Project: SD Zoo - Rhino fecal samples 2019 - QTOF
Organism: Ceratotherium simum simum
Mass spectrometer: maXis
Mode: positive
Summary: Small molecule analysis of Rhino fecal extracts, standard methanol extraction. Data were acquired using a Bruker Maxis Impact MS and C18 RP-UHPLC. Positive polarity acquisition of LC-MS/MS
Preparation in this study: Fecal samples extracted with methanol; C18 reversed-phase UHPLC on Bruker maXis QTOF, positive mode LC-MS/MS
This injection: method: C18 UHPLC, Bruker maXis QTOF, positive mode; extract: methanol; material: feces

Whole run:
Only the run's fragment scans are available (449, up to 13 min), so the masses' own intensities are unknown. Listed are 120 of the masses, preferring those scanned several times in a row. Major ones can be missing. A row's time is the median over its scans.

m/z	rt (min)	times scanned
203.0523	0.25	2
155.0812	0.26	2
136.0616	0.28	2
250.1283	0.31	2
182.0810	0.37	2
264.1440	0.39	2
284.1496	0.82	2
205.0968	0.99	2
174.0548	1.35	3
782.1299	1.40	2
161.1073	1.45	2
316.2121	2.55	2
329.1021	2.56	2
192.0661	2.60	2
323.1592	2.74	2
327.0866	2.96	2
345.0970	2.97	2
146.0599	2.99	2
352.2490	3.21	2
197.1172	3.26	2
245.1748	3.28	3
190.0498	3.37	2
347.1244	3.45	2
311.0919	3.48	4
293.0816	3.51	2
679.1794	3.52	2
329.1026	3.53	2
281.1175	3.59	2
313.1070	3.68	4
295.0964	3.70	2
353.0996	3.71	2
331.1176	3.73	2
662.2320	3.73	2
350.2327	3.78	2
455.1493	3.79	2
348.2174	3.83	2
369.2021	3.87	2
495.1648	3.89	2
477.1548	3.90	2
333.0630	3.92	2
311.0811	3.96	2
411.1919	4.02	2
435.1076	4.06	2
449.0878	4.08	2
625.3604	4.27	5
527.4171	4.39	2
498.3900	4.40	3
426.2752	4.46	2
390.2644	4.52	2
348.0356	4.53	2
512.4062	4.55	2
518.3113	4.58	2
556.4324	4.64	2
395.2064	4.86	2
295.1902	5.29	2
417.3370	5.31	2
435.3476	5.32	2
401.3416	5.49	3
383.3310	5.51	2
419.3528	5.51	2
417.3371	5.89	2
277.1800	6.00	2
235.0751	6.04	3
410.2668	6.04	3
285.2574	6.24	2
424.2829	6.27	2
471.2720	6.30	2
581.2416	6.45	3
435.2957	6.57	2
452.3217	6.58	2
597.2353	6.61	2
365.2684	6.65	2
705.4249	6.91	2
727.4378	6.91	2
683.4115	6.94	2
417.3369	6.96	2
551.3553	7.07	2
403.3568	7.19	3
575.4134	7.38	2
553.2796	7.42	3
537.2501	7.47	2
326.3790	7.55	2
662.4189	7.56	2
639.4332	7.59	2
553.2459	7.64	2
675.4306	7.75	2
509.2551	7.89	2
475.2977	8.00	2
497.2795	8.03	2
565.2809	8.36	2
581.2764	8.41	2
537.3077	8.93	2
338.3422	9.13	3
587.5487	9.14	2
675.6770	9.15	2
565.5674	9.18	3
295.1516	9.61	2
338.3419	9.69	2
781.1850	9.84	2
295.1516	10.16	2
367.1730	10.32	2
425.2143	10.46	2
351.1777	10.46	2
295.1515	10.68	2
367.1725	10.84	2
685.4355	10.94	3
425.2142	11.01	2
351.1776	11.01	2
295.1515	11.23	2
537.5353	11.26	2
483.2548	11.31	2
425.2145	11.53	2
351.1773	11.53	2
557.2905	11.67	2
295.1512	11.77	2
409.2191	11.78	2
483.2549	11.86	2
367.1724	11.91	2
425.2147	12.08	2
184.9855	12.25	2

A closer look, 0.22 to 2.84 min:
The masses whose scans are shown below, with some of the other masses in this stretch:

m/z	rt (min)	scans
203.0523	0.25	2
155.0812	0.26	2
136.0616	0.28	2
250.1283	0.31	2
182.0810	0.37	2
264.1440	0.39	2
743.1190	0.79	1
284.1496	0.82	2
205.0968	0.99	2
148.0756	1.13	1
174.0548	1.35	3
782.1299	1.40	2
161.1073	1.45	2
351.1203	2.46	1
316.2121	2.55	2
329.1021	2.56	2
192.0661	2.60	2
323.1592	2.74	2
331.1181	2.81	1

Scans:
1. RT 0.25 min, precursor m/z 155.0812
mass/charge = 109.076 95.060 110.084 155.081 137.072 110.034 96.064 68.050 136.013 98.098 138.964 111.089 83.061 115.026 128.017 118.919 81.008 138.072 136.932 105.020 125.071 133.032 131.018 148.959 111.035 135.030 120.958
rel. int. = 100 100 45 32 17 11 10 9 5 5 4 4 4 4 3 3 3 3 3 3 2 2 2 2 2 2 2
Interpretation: Ion formula C7H11N2O2+; adduct and structure open. (p = 1.00).
Ranked candidates for C7H10N2O2 [M+H]+: 2-(3,5-dimethylimidazol-4-yl)acetic acid, Cc1ncn(C)c1CC(=O)O 0.09; 2-(2,3-dimethylimidazol-4-yl)acetic acid, Cc1ncc(CC(=O)O)n1C 0.03; not listed 0.88
Peak formulas, by exact mass: 68.050 C4H6N+ (loss of C3H5NO2); 95.060 C5H7N2+ (loss of C2H4O2); 109.076 C6H9N2+ (loss of CH2O2); 155.081 precursor

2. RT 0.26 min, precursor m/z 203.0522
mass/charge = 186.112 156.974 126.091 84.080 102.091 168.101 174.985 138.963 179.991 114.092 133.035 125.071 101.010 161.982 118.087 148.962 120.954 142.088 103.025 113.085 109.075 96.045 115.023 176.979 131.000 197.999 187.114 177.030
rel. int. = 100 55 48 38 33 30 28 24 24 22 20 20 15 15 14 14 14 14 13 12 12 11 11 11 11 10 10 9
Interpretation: Likely inorganic or metal-containing ion. This scan alone may not settle the call. (p = 0.78)

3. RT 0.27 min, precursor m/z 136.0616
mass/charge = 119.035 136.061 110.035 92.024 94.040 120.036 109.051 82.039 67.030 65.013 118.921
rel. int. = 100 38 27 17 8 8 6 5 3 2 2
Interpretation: Ion formula C5H6N5+; adduct and structure open. (p = 1.00).
Peak formulas, by exact mass: 82.039 C3H4N3+ (loss of C2H2N2); 92.024 C4H2N3+ (loss of CH4N2); 94.040 C4H4N3+ (loss of CH2N2); 109.051 C4H5N4+ (loss of HCN); 119.035 C5H3N4+ (loss of NH3); 136.061 precursor

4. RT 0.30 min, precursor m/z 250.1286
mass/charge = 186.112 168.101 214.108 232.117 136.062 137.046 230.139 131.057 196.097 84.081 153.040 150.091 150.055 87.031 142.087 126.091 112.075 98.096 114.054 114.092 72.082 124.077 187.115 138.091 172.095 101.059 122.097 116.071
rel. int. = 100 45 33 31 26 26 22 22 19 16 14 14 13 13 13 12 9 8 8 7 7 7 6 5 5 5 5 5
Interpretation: Ion C10H20NO6+, likely [M+H]+ of C10H19NO6; structure open. (p = 0.93).
Ranked candidates for C10H19NO6 [M+H]+: CC(C)C(NCC(=O)C(O)C(O)CO)C(=O)O 0.30; O=C(O)CCCCNCC1(O)OCC(O)C1O 0.08; not listed 0.62
Peak formulas, by exact mass: 84.081 C5H10N+ (loss of C5H10O6); 98.096 C6H12N+ (loss of C4H8O6); 101.059 C5H9O2+ (loss of C5H11NO4); 112.075 C6H10NO+ (loss of C4H10O5); 114.054 C5H8NO2+ (loss of C5H12O4); 114.092 C6H12NO+ (loss of C4H8O5); 116.071 C5H10NO2+ (loss of C5H10O4); 126.091 C7H12NO+ (loss of C3H8O5); 138.091 C8H12NO+; 142.087 C7H12NO2+ (loss of C3H8O4); 150.055 C8H8NO2+; 150.091 C9H12NO+; 168.101 C9H14NO2+; 186.112 C9H16NO3+ (loss of CH2O2 + H2O); 196.097 C10H14NO3+ (loss of 3 H2O); 214.108 C10H16NO4+ (loss of 2 H2O); 232.117 C10H18NO5+ (loss of H2O)

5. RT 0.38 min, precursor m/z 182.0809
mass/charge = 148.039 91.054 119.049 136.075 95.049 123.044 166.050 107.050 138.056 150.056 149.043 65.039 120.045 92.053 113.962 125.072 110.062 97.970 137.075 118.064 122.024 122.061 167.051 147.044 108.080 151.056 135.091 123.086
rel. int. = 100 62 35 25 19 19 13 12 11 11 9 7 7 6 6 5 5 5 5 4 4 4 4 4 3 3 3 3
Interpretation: [M+H]+ of C9H11NO3, probably Tyrosine, NC(Cc1ccc(O)cc1)C(=O)O. (p = 0.72). Likely class: Carboxylic acids and derivatives.
Ranked candidates for C9H11NO3 [M+H]+: Tyrosine, NC(Cc1ccc(O)cc1)C(=O)O 0.72; not listed 0.28
Peak formulas, by exact mass: 91.054 C7H7+ benzyl/tropylium; 95.049 C6H7O+ (loss of C3H5NO2); 119.049 C8H7O+ (loss of CH5NO2); 120.045 C7H6NO+ (loss of C2H6O2); 122.024 C6H4NO2+ (loss of C3H8O); 123.044 C7H7O2+ (loss of C2H5NO); 136.075 C8H10NO+ tyrosine immonium; 138.056 C7H8NO2+ (loss of C2H4O); 148.039 C8H6NO2+; 150.056 C8H8NO2+ (loss of CH4O); 166.050 C8H8NO3+ (loss of CH4)

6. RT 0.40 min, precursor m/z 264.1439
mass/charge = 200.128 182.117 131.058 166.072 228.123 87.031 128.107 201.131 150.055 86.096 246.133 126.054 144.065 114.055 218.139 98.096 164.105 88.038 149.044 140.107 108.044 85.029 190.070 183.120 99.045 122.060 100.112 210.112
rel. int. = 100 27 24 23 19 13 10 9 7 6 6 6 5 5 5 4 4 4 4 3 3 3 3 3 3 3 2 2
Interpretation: Ion C11H22NO6+, likely [M+H]+ of C11H21NO6; structure open. (p = 0.97).
Ranked candidates for C11H21NO6 [M+H]+: CC(C)CC(NCC(=O)C(O)C(O)CO)C(=O)O 0.19; CC(C)CC(NCC1(O)OCC(O)C1O)C(=O)O (in silico) 0.16; not listed 0.65
Peak formulas, by exact mass: 86.096 C5H12N+ (loss of C6H10O6); 98.096 C6H12N+ (loss of C5H10O6); 114.055 C5H8NO2+ (loss of C6H14O4); 126.054 C6H8NO2+; 128.107 C7H14NO+ (loss of C4H8O5); 144.065 C6H10NO3+ (loss of C5H12O3); 150.055 C8H8NO2+; 182.117 C10H16NO2+; 200.128 C10H18NO3+ (loss of CH2O2 + H2O); 218.139 C10H20NO4+ (loss of CH2O2); 228.123 C11H18NO4+ (loss of 2 H2O); 246.133 C11H20NO5+ (loss of H2O)

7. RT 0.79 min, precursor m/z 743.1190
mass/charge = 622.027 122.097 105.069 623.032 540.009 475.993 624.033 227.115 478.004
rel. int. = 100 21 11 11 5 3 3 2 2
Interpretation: Low-mass fragments fit 122.097 C8H12N+, 105.069 C8H9+. No confident formula. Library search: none.

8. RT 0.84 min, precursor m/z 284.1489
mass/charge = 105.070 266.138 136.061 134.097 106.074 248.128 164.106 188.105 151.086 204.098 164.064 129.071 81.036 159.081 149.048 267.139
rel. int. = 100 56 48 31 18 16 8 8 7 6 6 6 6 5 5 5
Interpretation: Ion formula C14H22NO5+; adduct and structure open. (p = 0.92).
Peak formulas, by exact mass: 105.070 C8H9+ (loss of C6H13NO5); 129.071 C10H9+; 134.097 C9H12N+ (loss of C5H10O5); 136.061 C4H10NO4+ (loss of C10H12O); 164.106 C10H14NO+ (loss of C4H8O4); 248.128 C14H18NO3+ (loss of 2 H2O); 266.138 C14H20NO4+ (loss of H2O)

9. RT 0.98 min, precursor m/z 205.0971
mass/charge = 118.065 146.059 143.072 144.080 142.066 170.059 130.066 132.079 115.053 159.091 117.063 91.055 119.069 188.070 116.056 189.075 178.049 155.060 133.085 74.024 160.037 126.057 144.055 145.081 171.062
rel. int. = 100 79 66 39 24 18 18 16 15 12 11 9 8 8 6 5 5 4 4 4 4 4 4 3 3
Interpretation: [M+H]+, C11H12N2O2, NC(Cc1c[nH]c2ccccc12)C(=O)O, Tryptophan [level 2] A positional isomer or stereoisomer could give the same spectrum.
Peak formulas, by exact mass: 91.055 C7H7+ (loss of C4H6N2O2); 115.053 C9H7+ (loss of C2H6N2O2); 118.065 C8H8N+ (loss of C3H5NO2); 130.066 C9H8N+ indolylmethyl (quinolinium); 143.072 C10H9N+•; 144.080 C10H10N+ (loss of CH3NO2); 146.059 C9H8NO+ (loss of C2H5NO); 159.091 C10H11N2+ tryptophan immonium; 170.059 C11H8NO+ (loss of H2O + NH3); 188.070 C11H10NO2+ (loss of NH3)

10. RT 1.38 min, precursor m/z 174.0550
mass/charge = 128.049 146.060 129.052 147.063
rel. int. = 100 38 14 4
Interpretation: [M+H]+ of C10H7NO2; best candidate, uncertain: 2-quinolinecarboxylic acid, O=C(O)c1ccc2ccccc2n1. (p = 0.64).
Ranked candidates for C10H7NO2 [M+H]+: 2-quinolinecarboxylic acid, O=C(O)c1ccc2ccccc2n1 0.64; not listed 0.36
Peak formulas, by exact mass: 128.049 C9H6N+ (loss of CH2O2); 146.060 C9H8NO+ (loss of CO)

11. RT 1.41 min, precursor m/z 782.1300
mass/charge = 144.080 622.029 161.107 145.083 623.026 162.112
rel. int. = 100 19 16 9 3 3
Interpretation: Low-mass fragments fit 161.107 C10H13N2+, 144.080 C10H10N+. No confident formula. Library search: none.

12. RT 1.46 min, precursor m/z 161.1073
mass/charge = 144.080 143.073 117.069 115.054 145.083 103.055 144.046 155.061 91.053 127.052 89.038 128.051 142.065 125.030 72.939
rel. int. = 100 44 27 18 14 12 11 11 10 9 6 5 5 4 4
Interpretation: [M+H]+ of C10H12N2, probably Tryptamine, NCCc1c[nH]c2ccccc12. (p = 0.83).
Ranked candidates for C10H12N2 [M+H]+: Tryptamine, NCCc1c[nH]c2ccccc12 0.83; not listed 0.17
Peak formulas, by exact mass: 89.038 C7H5+ (loss of C3H8N2); 103.055 C8H7+ (loss of C2H6N2); 115.054 C9H7+ (loss of CH6N2); 143.073 C10H9N+•; 144.080 C10H10N+ (loss of NH3)

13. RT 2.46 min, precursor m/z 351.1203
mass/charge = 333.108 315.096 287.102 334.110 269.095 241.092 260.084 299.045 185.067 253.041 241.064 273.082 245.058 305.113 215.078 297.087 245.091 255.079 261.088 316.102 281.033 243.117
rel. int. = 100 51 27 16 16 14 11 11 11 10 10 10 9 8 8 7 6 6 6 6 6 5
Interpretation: Ion C16H19N2O7+, likely [M+H]+ of C16H18N2O7; structure open. (p = 0.87).
Peak formulas, by exact mass: 185.067 C8H11NO4+•; 245.091 C13H13N2O3+ (loss of C3H6O4); 261.088 C13H13N2O4+ (loss of C3H6O3); 287.102 C15H15N2O4+ (loss of CH2O2 + H2O); 297.087 C16H13N2O4+ (loss of 3 H2O); 305.113 C15H17N2O5+ (loss of CH2O2); 315.096 C16H15N2O5+ (loss of 2 H2O); 333.108 C16H17N2O6+ (loss of H2O)

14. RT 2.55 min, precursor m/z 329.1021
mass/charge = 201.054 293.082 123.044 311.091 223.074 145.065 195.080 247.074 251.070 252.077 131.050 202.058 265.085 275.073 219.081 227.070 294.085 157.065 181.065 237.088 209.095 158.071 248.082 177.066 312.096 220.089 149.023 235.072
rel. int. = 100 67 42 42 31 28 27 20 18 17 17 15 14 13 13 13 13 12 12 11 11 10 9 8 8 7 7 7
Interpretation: Ion C18H17O6+, likely [M+H]+ of C18H16O6; structure open. (p = 0.93).
Peak formulas, by exact mass: 123.044 C7H7O2+; 131.050 C9H7O+ (loss of C9H10O5); 145.065 C10H9O+ (loss of C8H8O5); 149.023 C8H5O3+ (loss of C10H12O3); 157.065 C11H9O+ (loss of C7H8O5); 181.065 C13H9O+ (loss of C5H8O5); 195.080 C14H11O+ (loss of C4H6O5); 201.054 C12H9O3+ (loss of C6H8O3); 209.095 C15H13O+ (loss of C3H4O5); 219.081 C16H11O+ (loss of C2H6O5); 227.070 C14H11O3+ (loss of C4H6O3); 251.070 C16H11O3+ (loss of C2H6O3); 252.077 C16H12O3+•; 265.085 C17H13O3+ (loss of CH2O2 + H2O); 293.082 C18H13O4+ (loss of 2 H2O); 311.091 C18H15O5+ (loss of H2O)

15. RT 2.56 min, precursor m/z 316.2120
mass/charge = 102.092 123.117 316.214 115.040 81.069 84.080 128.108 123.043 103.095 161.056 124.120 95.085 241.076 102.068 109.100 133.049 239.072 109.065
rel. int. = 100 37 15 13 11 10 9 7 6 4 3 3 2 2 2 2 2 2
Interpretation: Ion C16H30NO5+, likely [M+H]+ of C16H29NO5; structure open. (p = 0.90). Likely class: Fatty Acyls.
Ranked candidates for C16H29NO5 [M+H]+: COC(=O)CCC(=O)OCCN1C(C)(C)CC(O)CC1(C)C 0.11; CC1(C)CC(OC(=O)CCCC(=O)O)CC(C)(C)N1CCO (in silico) 0.03; COC(=O)CCC(=O)OC1CC(C)(C)N(CCO)C(C)(C)C1 (in silico) 0.03; not listed 0.83
Peak formulas, by exact mass: 81.069 C6H9+; 84.080 C5H10N+; 102.092 C5H12NO+; 123.043 C7H7O2+; 123.117 C9H15+ (loss of C7H15NO5); 316.214 precursor

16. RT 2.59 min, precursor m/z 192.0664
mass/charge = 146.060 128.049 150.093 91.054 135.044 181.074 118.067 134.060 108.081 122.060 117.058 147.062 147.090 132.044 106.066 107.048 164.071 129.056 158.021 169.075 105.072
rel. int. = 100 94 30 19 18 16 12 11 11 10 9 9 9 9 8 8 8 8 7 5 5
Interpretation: [M+H]+ of C10H9NO3, probably (2-oxo-2,3-dihydro-1H-indol-3-yl)acetic acid, O=C(O)CC1C(O)=Nc2ccccc21. (p = 0.82).
Ranked candidates for C10H9NO3 [M+H]+: (2-oxo-2,3-dihydro-1H-indol-3-yl)acetic acid, O=C(O)CC1C(O)=Nc2ccccc21 0.82; not listed 0.18
Peak formulas, by exact mass: 91.054 C7H7+ benzyl/tropylium; 106.066 C7H8N+ (loss of C3H2O3); 108.081 C7H10N+ (loss of C3O3); 122.060 C7H8NO+ (loss of C3H2O2); 128.049 C9H6N+ (loss of CH2O2 + H2O); 132.044 C8H6NO+ (loss of C2H4O2); 134.060 C8H8NO+ (loss of C2H2O2); 135.044 C8H7O2+ (loss of C2H3NO); 146.060 C9H8NO+ (loss of CH2O2); 164.071 C9H10NO2+ (loss of CO)

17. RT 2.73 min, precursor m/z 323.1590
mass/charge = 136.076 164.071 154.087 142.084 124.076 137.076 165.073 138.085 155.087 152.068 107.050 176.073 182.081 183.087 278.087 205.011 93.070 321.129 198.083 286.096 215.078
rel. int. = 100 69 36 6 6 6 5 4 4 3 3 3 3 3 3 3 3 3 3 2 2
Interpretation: Ion formula C16H23N2O5+; adduct and structure open. This scan alone may not settle the call. (p = 0.91).
Peak formulas, by exact mass: 124.076 C7H10NO+ (loss of C9H13NO4); 136.076 C8H10NO+ (loss of C8H13NO4); 164.071 C9H10NO2+ (loss of C7H13NO3)

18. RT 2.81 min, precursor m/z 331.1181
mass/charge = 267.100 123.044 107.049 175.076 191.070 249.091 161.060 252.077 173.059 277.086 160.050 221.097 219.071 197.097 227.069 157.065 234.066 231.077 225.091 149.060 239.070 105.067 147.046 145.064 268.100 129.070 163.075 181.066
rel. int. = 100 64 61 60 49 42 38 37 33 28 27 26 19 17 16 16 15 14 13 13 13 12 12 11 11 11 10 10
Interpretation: Ion C18H19O6+, likely [M+H]+ of C18H18O6; structure open. (p = 0.76).
Peak formulas, by exact mass: 107.049 C7H7O+; 123.044 C7H7O2+; 129.070 C10H9+; 145.064 C10H9O+ (loss of C8H10O5); 149.060 C9H9O2+ (loss of C9H10O4); 157.065 C11H9O+ (loss of C7H10O5); 161.060 C10H9O2+ (loss of C8H10O4); 163.075 C10H11O2+ (loss of C8H8O4); 173.059 C11H9O2+ (loss of C7H10O4); 175.076 C11H11O2+ (loss of C7H8O4); 191.070 C11H11O3+ (loss of C7H8O3); 197.097 C14H13O+ (loss of C4H6O5); 221.097 C16H13O+ (loss of C2H6O5); 225.091 C15H13O2+ (loss of C3H6O4); 234.066 C16H10O2+•; 239.070 C15H11O3+ (loss of C3H8O3); 249.091 C17H13O2+; 252.077 C16H12O3+•; 267.100 C17H15O3+ (loss of CH2O2 + H2O); 277.086 C18H13O3+ (loss of 3 H2O)

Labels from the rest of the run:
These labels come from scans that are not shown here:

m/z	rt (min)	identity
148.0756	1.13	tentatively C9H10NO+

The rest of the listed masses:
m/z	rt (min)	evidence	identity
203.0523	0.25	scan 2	probably an inorganic or metal-containing ion
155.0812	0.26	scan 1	C7H11N2O2+
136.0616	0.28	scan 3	C5H6N5+
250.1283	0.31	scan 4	probably C10H19NO6 [M+H]+
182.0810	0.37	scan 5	likely Tyrosine, C9H11NO3 [M+H]+
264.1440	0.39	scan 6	probably C11H21NO6 [M+H]+
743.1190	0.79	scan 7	no label
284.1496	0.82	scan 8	C14H22NO5+
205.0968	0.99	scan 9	putatively Tryptophan, C11H12N2O2 [M+H]+
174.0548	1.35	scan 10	tentatively 2-quinolinecarboxylic acid, C10H7NO2 [M+H]+
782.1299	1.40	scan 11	no label
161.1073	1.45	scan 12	likely Tryptamine, C10H12N2 [M+H]+
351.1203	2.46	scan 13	probably C16H18N2O7 [M+H]+
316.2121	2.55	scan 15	probably C16H29NO5 [M+H]+
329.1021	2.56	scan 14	probably C18H16O6 [M+H]+
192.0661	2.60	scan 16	likely (2-oxo-2,3-dihydro-1H-indol-3-yl)acetic acid, C10H9NO3 [M+H]+
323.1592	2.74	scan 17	probably C16H23N2O5+
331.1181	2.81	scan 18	probably C18H18O6 [M+H]+